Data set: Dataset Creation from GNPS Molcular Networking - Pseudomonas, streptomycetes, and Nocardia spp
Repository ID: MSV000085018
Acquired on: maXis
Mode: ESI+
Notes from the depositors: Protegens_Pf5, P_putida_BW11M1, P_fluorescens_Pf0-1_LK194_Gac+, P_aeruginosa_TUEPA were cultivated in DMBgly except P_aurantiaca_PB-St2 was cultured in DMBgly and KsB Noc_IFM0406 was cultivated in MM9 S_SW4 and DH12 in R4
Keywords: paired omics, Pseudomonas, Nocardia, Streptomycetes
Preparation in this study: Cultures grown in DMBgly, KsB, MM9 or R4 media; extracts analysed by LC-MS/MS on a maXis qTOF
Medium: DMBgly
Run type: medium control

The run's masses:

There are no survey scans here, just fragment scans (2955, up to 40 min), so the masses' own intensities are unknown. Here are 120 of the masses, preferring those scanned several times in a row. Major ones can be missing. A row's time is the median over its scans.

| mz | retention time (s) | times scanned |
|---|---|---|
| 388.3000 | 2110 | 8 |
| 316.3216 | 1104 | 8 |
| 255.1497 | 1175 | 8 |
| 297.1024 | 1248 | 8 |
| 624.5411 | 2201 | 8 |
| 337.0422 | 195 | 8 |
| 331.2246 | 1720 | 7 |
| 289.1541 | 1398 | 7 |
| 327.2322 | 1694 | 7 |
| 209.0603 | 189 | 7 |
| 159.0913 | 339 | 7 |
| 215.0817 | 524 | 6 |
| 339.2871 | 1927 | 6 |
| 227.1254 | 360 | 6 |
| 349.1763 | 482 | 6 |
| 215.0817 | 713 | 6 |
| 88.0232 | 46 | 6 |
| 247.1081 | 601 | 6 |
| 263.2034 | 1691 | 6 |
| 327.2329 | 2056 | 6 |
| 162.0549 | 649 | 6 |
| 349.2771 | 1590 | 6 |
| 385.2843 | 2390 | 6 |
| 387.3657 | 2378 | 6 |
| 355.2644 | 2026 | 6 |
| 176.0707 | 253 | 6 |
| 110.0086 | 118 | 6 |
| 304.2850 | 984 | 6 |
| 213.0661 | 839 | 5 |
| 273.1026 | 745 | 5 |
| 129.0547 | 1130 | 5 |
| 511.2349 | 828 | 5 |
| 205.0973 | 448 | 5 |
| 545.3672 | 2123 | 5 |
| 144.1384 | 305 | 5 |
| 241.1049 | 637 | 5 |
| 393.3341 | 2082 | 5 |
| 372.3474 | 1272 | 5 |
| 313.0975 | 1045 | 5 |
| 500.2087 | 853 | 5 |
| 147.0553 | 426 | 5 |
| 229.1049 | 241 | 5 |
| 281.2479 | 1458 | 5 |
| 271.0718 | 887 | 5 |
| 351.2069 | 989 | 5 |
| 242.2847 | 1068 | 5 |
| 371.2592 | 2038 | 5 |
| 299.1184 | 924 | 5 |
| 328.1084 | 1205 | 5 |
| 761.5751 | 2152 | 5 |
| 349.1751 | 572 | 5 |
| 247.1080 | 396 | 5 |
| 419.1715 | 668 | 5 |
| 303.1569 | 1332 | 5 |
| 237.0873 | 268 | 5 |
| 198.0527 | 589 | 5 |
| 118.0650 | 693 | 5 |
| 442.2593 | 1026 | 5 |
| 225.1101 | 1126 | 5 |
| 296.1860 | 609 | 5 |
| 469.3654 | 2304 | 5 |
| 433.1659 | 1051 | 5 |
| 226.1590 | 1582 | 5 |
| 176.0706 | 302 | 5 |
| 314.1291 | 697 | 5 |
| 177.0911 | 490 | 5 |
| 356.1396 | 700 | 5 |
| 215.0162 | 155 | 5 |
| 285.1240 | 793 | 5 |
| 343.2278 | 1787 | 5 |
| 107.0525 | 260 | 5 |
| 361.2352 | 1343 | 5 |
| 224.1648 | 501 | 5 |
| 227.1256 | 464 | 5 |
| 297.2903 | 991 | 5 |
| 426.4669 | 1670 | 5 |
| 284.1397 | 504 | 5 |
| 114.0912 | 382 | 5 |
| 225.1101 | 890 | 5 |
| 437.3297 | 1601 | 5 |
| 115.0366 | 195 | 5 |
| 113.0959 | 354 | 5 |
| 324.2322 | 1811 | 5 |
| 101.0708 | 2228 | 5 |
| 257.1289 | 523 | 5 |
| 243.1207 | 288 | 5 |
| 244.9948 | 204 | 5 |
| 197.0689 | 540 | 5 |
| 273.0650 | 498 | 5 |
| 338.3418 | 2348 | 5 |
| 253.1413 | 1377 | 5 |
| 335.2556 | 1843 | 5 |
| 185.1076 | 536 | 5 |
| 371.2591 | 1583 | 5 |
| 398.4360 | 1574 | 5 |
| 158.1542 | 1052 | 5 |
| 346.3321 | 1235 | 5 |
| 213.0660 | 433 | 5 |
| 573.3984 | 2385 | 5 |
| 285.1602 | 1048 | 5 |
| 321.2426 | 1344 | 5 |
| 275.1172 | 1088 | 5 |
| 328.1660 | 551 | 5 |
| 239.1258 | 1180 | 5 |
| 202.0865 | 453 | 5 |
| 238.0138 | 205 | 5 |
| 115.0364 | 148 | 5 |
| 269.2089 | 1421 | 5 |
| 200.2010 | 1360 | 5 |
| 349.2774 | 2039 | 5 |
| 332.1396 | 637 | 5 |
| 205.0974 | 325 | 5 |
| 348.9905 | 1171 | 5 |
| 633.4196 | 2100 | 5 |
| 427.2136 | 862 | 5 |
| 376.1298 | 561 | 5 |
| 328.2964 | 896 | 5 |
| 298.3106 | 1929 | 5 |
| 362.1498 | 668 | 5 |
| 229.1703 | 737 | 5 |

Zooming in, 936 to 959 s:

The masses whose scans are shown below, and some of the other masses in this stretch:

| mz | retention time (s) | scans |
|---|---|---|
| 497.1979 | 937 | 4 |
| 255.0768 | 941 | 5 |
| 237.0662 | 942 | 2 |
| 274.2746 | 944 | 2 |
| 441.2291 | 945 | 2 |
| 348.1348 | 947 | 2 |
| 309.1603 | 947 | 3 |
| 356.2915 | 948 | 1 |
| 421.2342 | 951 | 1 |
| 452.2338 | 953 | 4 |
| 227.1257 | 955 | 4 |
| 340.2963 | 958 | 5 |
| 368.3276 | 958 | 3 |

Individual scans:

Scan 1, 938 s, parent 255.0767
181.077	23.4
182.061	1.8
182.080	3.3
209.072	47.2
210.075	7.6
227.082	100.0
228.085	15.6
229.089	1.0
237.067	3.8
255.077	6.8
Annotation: C14H11N2O3+; most likely C14H10N2O3 as [M+H]+. No structure assigned. (p = 0.99).
Peak assignments:
- 255.077 precursor
- 227.082 C13H11N2O2+ (loss of CO)
- 209.072 C13H9N2O+ (loss of CH2O2)
- 181.077 C12H9N2+ (loss of C2H2O3)
Candidates for C14H10N2O3 [M+H]+, with the chance of each:
- 9H-Pyrido(3,4-b)indole-3-carboxylic acid, 1-acetyl-, CC(=O)c1nc(C(=O)O)cc2c1[nH]c1ccccc12 (15%)
- O=C(O)c1cc2c([nH]c3ccccc32)c(C=CO)n1 (in silico) (10%)
- none of these (75%)

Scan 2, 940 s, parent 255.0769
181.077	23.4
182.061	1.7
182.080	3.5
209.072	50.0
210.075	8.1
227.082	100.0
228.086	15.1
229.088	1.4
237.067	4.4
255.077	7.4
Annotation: C14H11N2O3+; most likely C14H10N2O3 as [M+H]+. No structure assigned. (p = 0.99).
Peak assignments:
- 255.077 precursor
- 237.067 C14H9N2O2+ (loss of H2O)
- 227.082 C13H11N2O2+ (loss of CO)
- 209.072 C13H9N2O+ (loss of CH2O2)
- 181.077 C12H9N2+ (loss of C2H2O3)
Candidates for C14H10N2O3 [M+H]+, with the chance of each:
- 9H-Pyrido(3,4-b)indole-3-carboxylic acid, 1-acetyl-, CC(=O)c1nc(C(=O)O)cc2c1[nH]c1ccccc12 (15%)
- O=C(O)c1cc2c([nH]c3ccccc32)c(C=CO)n1 (in silico) (10%)
- none of these (75%)

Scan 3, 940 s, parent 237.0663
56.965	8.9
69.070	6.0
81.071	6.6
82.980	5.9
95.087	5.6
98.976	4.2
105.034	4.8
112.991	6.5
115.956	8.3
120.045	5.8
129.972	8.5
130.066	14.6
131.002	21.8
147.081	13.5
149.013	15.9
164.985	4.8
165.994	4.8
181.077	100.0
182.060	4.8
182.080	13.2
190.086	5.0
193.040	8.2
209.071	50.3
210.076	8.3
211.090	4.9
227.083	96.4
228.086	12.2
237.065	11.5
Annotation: Appears at about the same time as scan 1, and together they fit one molecule, C14H10N2O3, as [M+H]+ there and [M+H-H2O]+ here. The ion is then C14H9N2O2+.

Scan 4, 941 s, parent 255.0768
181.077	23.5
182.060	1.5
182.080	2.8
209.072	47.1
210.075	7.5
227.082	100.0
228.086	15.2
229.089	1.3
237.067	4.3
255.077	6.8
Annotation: C14H11N2O3+; most likely C14H10N2O3 as [M+H]+. No structure assigned. (p = 0.99).
Peak assignments:
- 255.077 precursor
- 237.067 C14H9N2O2+ (loss of H2O)
- 227.082 C13H11N2O2+ (loss of CO)
- 209.072 C13H9N2O+ (loss of CH2O2)
- 181.077 C12H9N2+ (loss of C2H2O3)
Candidates for C14H10N2O3 [M+H]+, with the chance of each:
- 9H-Pyrido(3,4-b)indole-3-carboxylic acid, 1-acetyl-, CC(=O)c1nc(C(=O)O)cc2c1[nH]c1ccccc12 (15%)
- O=C(O)c1cc2c([nH]c3ccccc32)c(C=CO)n1 (in silico) (10%)
- none of these (75%)

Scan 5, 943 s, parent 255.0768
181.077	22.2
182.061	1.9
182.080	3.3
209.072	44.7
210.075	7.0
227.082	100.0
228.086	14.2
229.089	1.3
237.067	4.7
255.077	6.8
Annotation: C14H11N2O3+; most likely C14H10N2O3 as [M+H]+. No structure assigned. (p = 0.99).
Peak assignments:
- 255.077 precursor
- 237.067 C14H9N2O2+ (loss of H2O)
- 227.082 C13H11N2O2+ (loss of CO)
- 209.072 C13H9N2O+ (loss of CH2O2)
- 181.077 C12H9N2+ (loss of C2H2O3)
Candidates for C14H10N2O3 [M+H]+, with the chance of each:
- 9H-Pyrido(3,4-b)indole-3-carboxylic acid, 1-acetyl-, CC(=O)c1nc(C(=O)O)cc2c1[nH]c1ccccc12 (15%)
- O=C(O)c1cc2c([nH]c3ccccc32)c(C=CO)n1 (in silico) (10%)
- none of these (75%)

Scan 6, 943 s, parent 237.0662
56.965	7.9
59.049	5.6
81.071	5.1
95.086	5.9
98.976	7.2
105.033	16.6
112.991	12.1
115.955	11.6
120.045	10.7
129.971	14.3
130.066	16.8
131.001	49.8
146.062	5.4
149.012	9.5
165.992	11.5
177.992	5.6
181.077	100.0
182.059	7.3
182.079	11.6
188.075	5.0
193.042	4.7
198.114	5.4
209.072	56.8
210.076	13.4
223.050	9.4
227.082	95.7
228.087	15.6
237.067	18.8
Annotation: Comes out with scan 1, and the two masses fit one molecule, C14H10N2O3, as [M+H]+ there and [M+H-H2O]+ here. The ion is then C14H9N2O2+.

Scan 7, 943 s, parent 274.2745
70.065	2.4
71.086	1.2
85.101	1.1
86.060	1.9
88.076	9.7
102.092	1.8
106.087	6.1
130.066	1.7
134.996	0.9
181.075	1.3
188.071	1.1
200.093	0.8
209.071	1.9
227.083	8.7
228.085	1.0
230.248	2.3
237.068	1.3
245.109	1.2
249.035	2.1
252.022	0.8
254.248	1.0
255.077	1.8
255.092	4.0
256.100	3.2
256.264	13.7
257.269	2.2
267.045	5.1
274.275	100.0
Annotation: Tentatively Lauryldiethanolamine, CCCCCCCCCCCCN(CCO)CCO or a related isomer (C16H35NO2, [M+H]+). (p = 0.58).
Peak assignments:
- 274.275 precursor
- 256.264 C16H34NO+ (loss of H2O)
- 230.248 C14H32NO+ (loss of C2H4O)
- 106.087 C4H12NO2+ (loss of C12H24)
- 102.092 C5H12NO+ (loss of C11H24O)
- 88.076 C4H10NO+ (loss of C12H26O)
- 86.060 C4H8NO+
- 85.101 C6H13+ (loss of C10H23NO2)
- 71.086 C5H11+
- 70.065 C4H8N+

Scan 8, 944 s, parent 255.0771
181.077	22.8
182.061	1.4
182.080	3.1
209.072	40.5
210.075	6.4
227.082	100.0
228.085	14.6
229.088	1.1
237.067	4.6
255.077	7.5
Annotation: C14H11N2O3+; most likely C14H10N2O3 as [M+H]+. No structure assigned. (p = 0.99).
Peak assignments:
- 255.077 precursor
- 237.067 C14H9N2O2+ (loss of H2O)
- 227.082 C13H11N2O2+ (loss of CO)
- 209.072 C13H9N2O+ (loss of CH2O2)
- 181.077 C12H9N2+ (loss of C2H2O3)
Candidates for C14H10N2O3 [M+H]+, with the chance of each:
- 9H-Pyrido(3,4-b)indole-3-carboxylic acid, 1-acetyl-, CC(=O)c1nc(C(=O)O)cc2c1[nH]c1ccccc12 (15%)
- O=C(O)c1cc2c([nH]c3ccccc32)c(C=CO)n1 (in silico) (10%)
- none of these (75%)

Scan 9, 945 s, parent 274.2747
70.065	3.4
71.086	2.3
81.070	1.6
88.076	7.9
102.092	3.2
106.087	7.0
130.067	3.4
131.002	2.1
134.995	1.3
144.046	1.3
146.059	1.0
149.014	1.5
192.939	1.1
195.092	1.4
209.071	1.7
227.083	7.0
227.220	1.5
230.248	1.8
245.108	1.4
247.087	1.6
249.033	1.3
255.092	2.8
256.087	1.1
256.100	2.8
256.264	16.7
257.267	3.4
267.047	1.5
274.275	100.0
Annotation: Tentatively Lauryldiethanolamine, CCCCCCCCCCCCN(CCO)CCO or a related isomer (C16H35NO2, [M+H]+). (p = 0.58).
Peak assignments:
- 274.275 precursor
- 256.264 C16H34NO+ (loss of H2O)
- 230.248 C14H32NO+ (loss of C2H4O)
- 106.087 C4H12NO2+ (loss of C12H24)
- 102.092 C5H12NO+ (loss of C11H24O)
- 88.076 C4H10NO+ (loss of C12H26O)
- 81.070 C6H9+
- 71.086 C5H11+
- 70.065 C4H8N+

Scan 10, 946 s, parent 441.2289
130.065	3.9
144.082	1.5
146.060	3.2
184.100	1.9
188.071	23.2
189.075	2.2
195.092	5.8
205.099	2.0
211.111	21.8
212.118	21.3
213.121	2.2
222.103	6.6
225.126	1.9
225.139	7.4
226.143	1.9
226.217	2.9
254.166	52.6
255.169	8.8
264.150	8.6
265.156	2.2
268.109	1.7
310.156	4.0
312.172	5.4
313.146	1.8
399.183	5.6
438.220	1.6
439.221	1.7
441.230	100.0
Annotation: Mass differences fit C3H6 to 399.183. Low-mass fragments fit 130.065 C9H8N+.

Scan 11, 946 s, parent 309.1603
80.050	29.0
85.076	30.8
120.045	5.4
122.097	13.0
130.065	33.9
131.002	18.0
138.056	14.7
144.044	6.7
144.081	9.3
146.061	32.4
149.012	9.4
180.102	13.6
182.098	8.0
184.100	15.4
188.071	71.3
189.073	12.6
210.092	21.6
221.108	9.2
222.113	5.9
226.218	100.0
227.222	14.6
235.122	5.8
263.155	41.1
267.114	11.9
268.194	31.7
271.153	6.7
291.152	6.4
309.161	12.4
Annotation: Mass differences fit C3H6 to 267.114, CH2O2 to 263.155. Low-mass fragments fit 144.081 C10H10N+, 138.056 C7H8NO2+, 130.065 C9H8N+, 122.097 C8H12N+, 85.076 C4H9N2+, 80.050 C5H6N+. Possible markers: 130.065 (indole methylene).

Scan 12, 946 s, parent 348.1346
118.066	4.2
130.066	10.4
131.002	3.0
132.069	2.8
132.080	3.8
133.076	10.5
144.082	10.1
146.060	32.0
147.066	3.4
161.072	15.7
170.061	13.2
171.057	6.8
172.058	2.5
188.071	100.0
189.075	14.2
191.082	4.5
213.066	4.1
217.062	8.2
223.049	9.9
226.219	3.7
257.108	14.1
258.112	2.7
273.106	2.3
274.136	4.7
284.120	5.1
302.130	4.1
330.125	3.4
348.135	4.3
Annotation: C20H18N3O3+; most likely C20H17N3O3 as [M+H]+. No structure assigned. (p = 0.98).
Peak assignments:
- 348.135 precursor
- 302.130 C19H16N3O+ (loss of CH2O2)
- 284.120 C19H14N3+ (loss of CH2O2 + H2O)
- 257.108 C18H13N2+ (loss of C2H5NO3)
- 217.062 C11H9N2O3+ (loss of C9H9N)
- 213.066 C12H9N2O2+ (loss of C8H9NO)
- 191.082 C10H11N2O2+ (loss of C10H7NO)
- 188.071 C11H10NO2+ (loss of C9H8N2O)
- 171.057 C10H7N2O+ (loss of C10H11NO2)
- 170.061 C11H8NO+ (loss of C9H10N2O2)
- 161.072 C9H9N2O+ (loss of C11H9NO2)
- 146.060 C9H8NO+
- 144.082 C10H10N+
- 133.076 C8H9N2+
- 130.066 C9H8N+
- 118.066 C8H8N+

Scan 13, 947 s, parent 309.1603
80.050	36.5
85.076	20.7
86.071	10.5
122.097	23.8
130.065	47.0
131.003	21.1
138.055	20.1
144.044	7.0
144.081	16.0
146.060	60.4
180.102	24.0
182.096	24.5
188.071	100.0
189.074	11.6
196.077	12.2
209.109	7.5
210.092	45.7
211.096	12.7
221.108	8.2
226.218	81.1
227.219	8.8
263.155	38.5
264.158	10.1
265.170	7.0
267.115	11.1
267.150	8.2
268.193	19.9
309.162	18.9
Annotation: Mass differences fit C3H6 to 267.115, CH2O2 to 263.155. Low-mass fragments fit 144.081 C10H10N+, 138.055 C7H8NO2+, 130.065 C9H8N+, 122.097 C8H12N+, 86.071 C3H8N3+, 85.076 C4H9N2+, 80.050 C5H6N+. Possible markers: 130.065 (indole methylene).

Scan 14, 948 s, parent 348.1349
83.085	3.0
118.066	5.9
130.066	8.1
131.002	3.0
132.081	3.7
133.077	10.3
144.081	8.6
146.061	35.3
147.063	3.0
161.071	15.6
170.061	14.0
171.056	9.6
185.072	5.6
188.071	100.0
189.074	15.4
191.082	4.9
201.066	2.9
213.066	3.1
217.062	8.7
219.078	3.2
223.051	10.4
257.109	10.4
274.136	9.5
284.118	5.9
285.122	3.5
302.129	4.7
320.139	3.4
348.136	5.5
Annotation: C20H18N3O3+; most likely C20H17N3O3 as [M+H]+. No structure assigned. (p = 0.98).
Peak assignments:
- 348.136 precursor
- 302.129 C19H16N3O+ (loss of CH2O2)
- 284.118 C19H14N3+ (loss of CH2O2 + H2O)
- 257.109 C18H13N2+ (loss of C2H5NO3)
- 223.051 C13H7N2O2+ (loss of C7H11NO)
- 217.062 C11H9N2O3+ (loss of C9H9N)
- 191.082 C10H11N2O2+ (loss of C10H7NO)
- 188.071 C11H10NO2+ (loss of C9H8N2O)
- 185.072 C11H9N2O+ (loss of C9H9NO2)
- 171.056 C10H7N2O+ (loss of C10H11NO2)
- 170.061 C11H8NO+ (loss of C9H10N2O2)
- 161.071 C9H9N2O+ (loss of C11H9NO2)
- 146.061 C9H8NO+
- 144.081 C10H10N+
- 133.077 C8H9N2+
- 130.066 C9H8N+
- 118.066 C8H8N+

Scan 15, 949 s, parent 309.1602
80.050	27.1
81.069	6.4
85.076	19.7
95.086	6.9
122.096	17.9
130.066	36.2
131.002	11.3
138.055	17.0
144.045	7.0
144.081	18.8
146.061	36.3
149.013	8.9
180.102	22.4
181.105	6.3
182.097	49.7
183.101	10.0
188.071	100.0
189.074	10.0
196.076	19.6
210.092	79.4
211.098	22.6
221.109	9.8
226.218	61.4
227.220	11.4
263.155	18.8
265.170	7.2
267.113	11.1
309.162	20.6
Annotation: Mass differences fit C3H6 to 267.113, CH2O2 to 263.155. Low-mass fragments fit 144.081 C10H10N+, 138.055 C7H8NO2+, 130.066 C9H8N+, 122.096 C8H12N+, 95.086 C7H11+, 85.076 C4H9N2+, 81.069 C6H9+, 80.050 C5H6N+. Possible markers: 130.066 (indole methylene).

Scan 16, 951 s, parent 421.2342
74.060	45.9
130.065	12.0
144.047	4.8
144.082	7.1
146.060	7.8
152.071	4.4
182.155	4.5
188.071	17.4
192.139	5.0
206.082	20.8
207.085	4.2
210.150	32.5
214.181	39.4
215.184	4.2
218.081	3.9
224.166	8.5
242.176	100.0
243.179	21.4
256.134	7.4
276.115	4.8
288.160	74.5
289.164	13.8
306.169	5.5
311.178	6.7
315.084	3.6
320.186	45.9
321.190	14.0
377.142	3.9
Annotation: Low-mass fragments fit 144.082 C10H10N+, 130.065 C9H8N+, 74.060 C3H8NO+.

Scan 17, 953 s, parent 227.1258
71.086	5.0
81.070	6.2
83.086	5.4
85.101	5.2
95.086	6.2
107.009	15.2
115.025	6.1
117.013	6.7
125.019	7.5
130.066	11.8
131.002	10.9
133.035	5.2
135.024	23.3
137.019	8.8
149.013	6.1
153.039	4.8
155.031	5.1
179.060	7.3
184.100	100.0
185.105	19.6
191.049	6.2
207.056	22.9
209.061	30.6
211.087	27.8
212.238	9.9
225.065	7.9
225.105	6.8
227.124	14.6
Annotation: Tentative composition C10H20NaO4+. A better scan would help confirm this. Much of the strong signal is not assigned to this ion.

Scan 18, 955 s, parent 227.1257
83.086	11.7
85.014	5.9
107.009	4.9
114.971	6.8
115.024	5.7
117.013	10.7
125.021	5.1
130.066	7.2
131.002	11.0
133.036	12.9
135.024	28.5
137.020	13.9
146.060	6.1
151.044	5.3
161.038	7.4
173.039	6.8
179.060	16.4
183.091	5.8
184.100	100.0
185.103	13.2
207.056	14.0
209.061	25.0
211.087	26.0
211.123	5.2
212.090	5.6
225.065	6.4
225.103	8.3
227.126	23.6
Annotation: Tentative composition C10H20NaO4+. A better scan would help confirm this. Much of the strong signal is not assigned to this ion.

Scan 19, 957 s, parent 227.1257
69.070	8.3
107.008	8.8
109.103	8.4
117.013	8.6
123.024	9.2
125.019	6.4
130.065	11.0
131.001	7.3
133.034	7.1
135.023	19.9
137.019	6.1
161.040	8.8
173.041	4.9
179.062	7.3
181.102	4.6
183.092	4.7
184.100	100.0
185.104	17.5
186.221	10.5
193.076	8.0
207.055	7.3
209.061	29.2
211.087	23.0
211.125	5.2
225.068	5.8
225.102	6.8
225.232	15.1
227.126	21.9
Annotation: Tentative composition C10H20NaO4+. A better scan would help confirm this. Much of the strong signal is not assigned to this ion.

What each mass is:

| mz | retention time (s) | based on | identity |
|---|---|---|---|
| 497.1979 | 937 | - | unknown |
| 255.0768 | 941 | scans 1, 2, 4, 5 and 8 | probably C14H10N2O3 [M+H]+ |
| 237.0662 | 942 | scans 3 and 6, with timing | probably [M+H-H2O]+ of the molecule that gives 255.0768 (C14H10N2O3) |
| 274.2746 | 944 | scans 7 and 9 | tentatively Lauryldiethanolamine or an isomer, C16H35NO2 [M+H]+, usually a lab contaminant |
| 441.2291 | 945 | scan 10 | unknown |
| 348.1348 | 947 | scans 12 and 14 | probably C20H17N3O3 [M+H]+ |
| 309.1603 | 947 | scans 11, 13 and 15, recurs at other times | unknown (perhaps background, or a peak's tail) |
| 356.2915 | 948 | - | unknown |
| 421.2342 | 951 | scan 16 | unknown |
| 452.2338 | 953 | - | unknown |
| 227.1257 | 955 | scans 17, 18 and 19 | tentatively C10H20NaO4+ (the spectrum may be mixed) |
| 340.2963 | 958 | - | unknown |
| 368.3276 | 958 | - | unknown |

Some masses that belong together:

- At 941 s, 2 masses probably come from one molecule, C14H10N2O3: 255.0768 [M+H]+ and 237.0662 [M+H-H2O]+.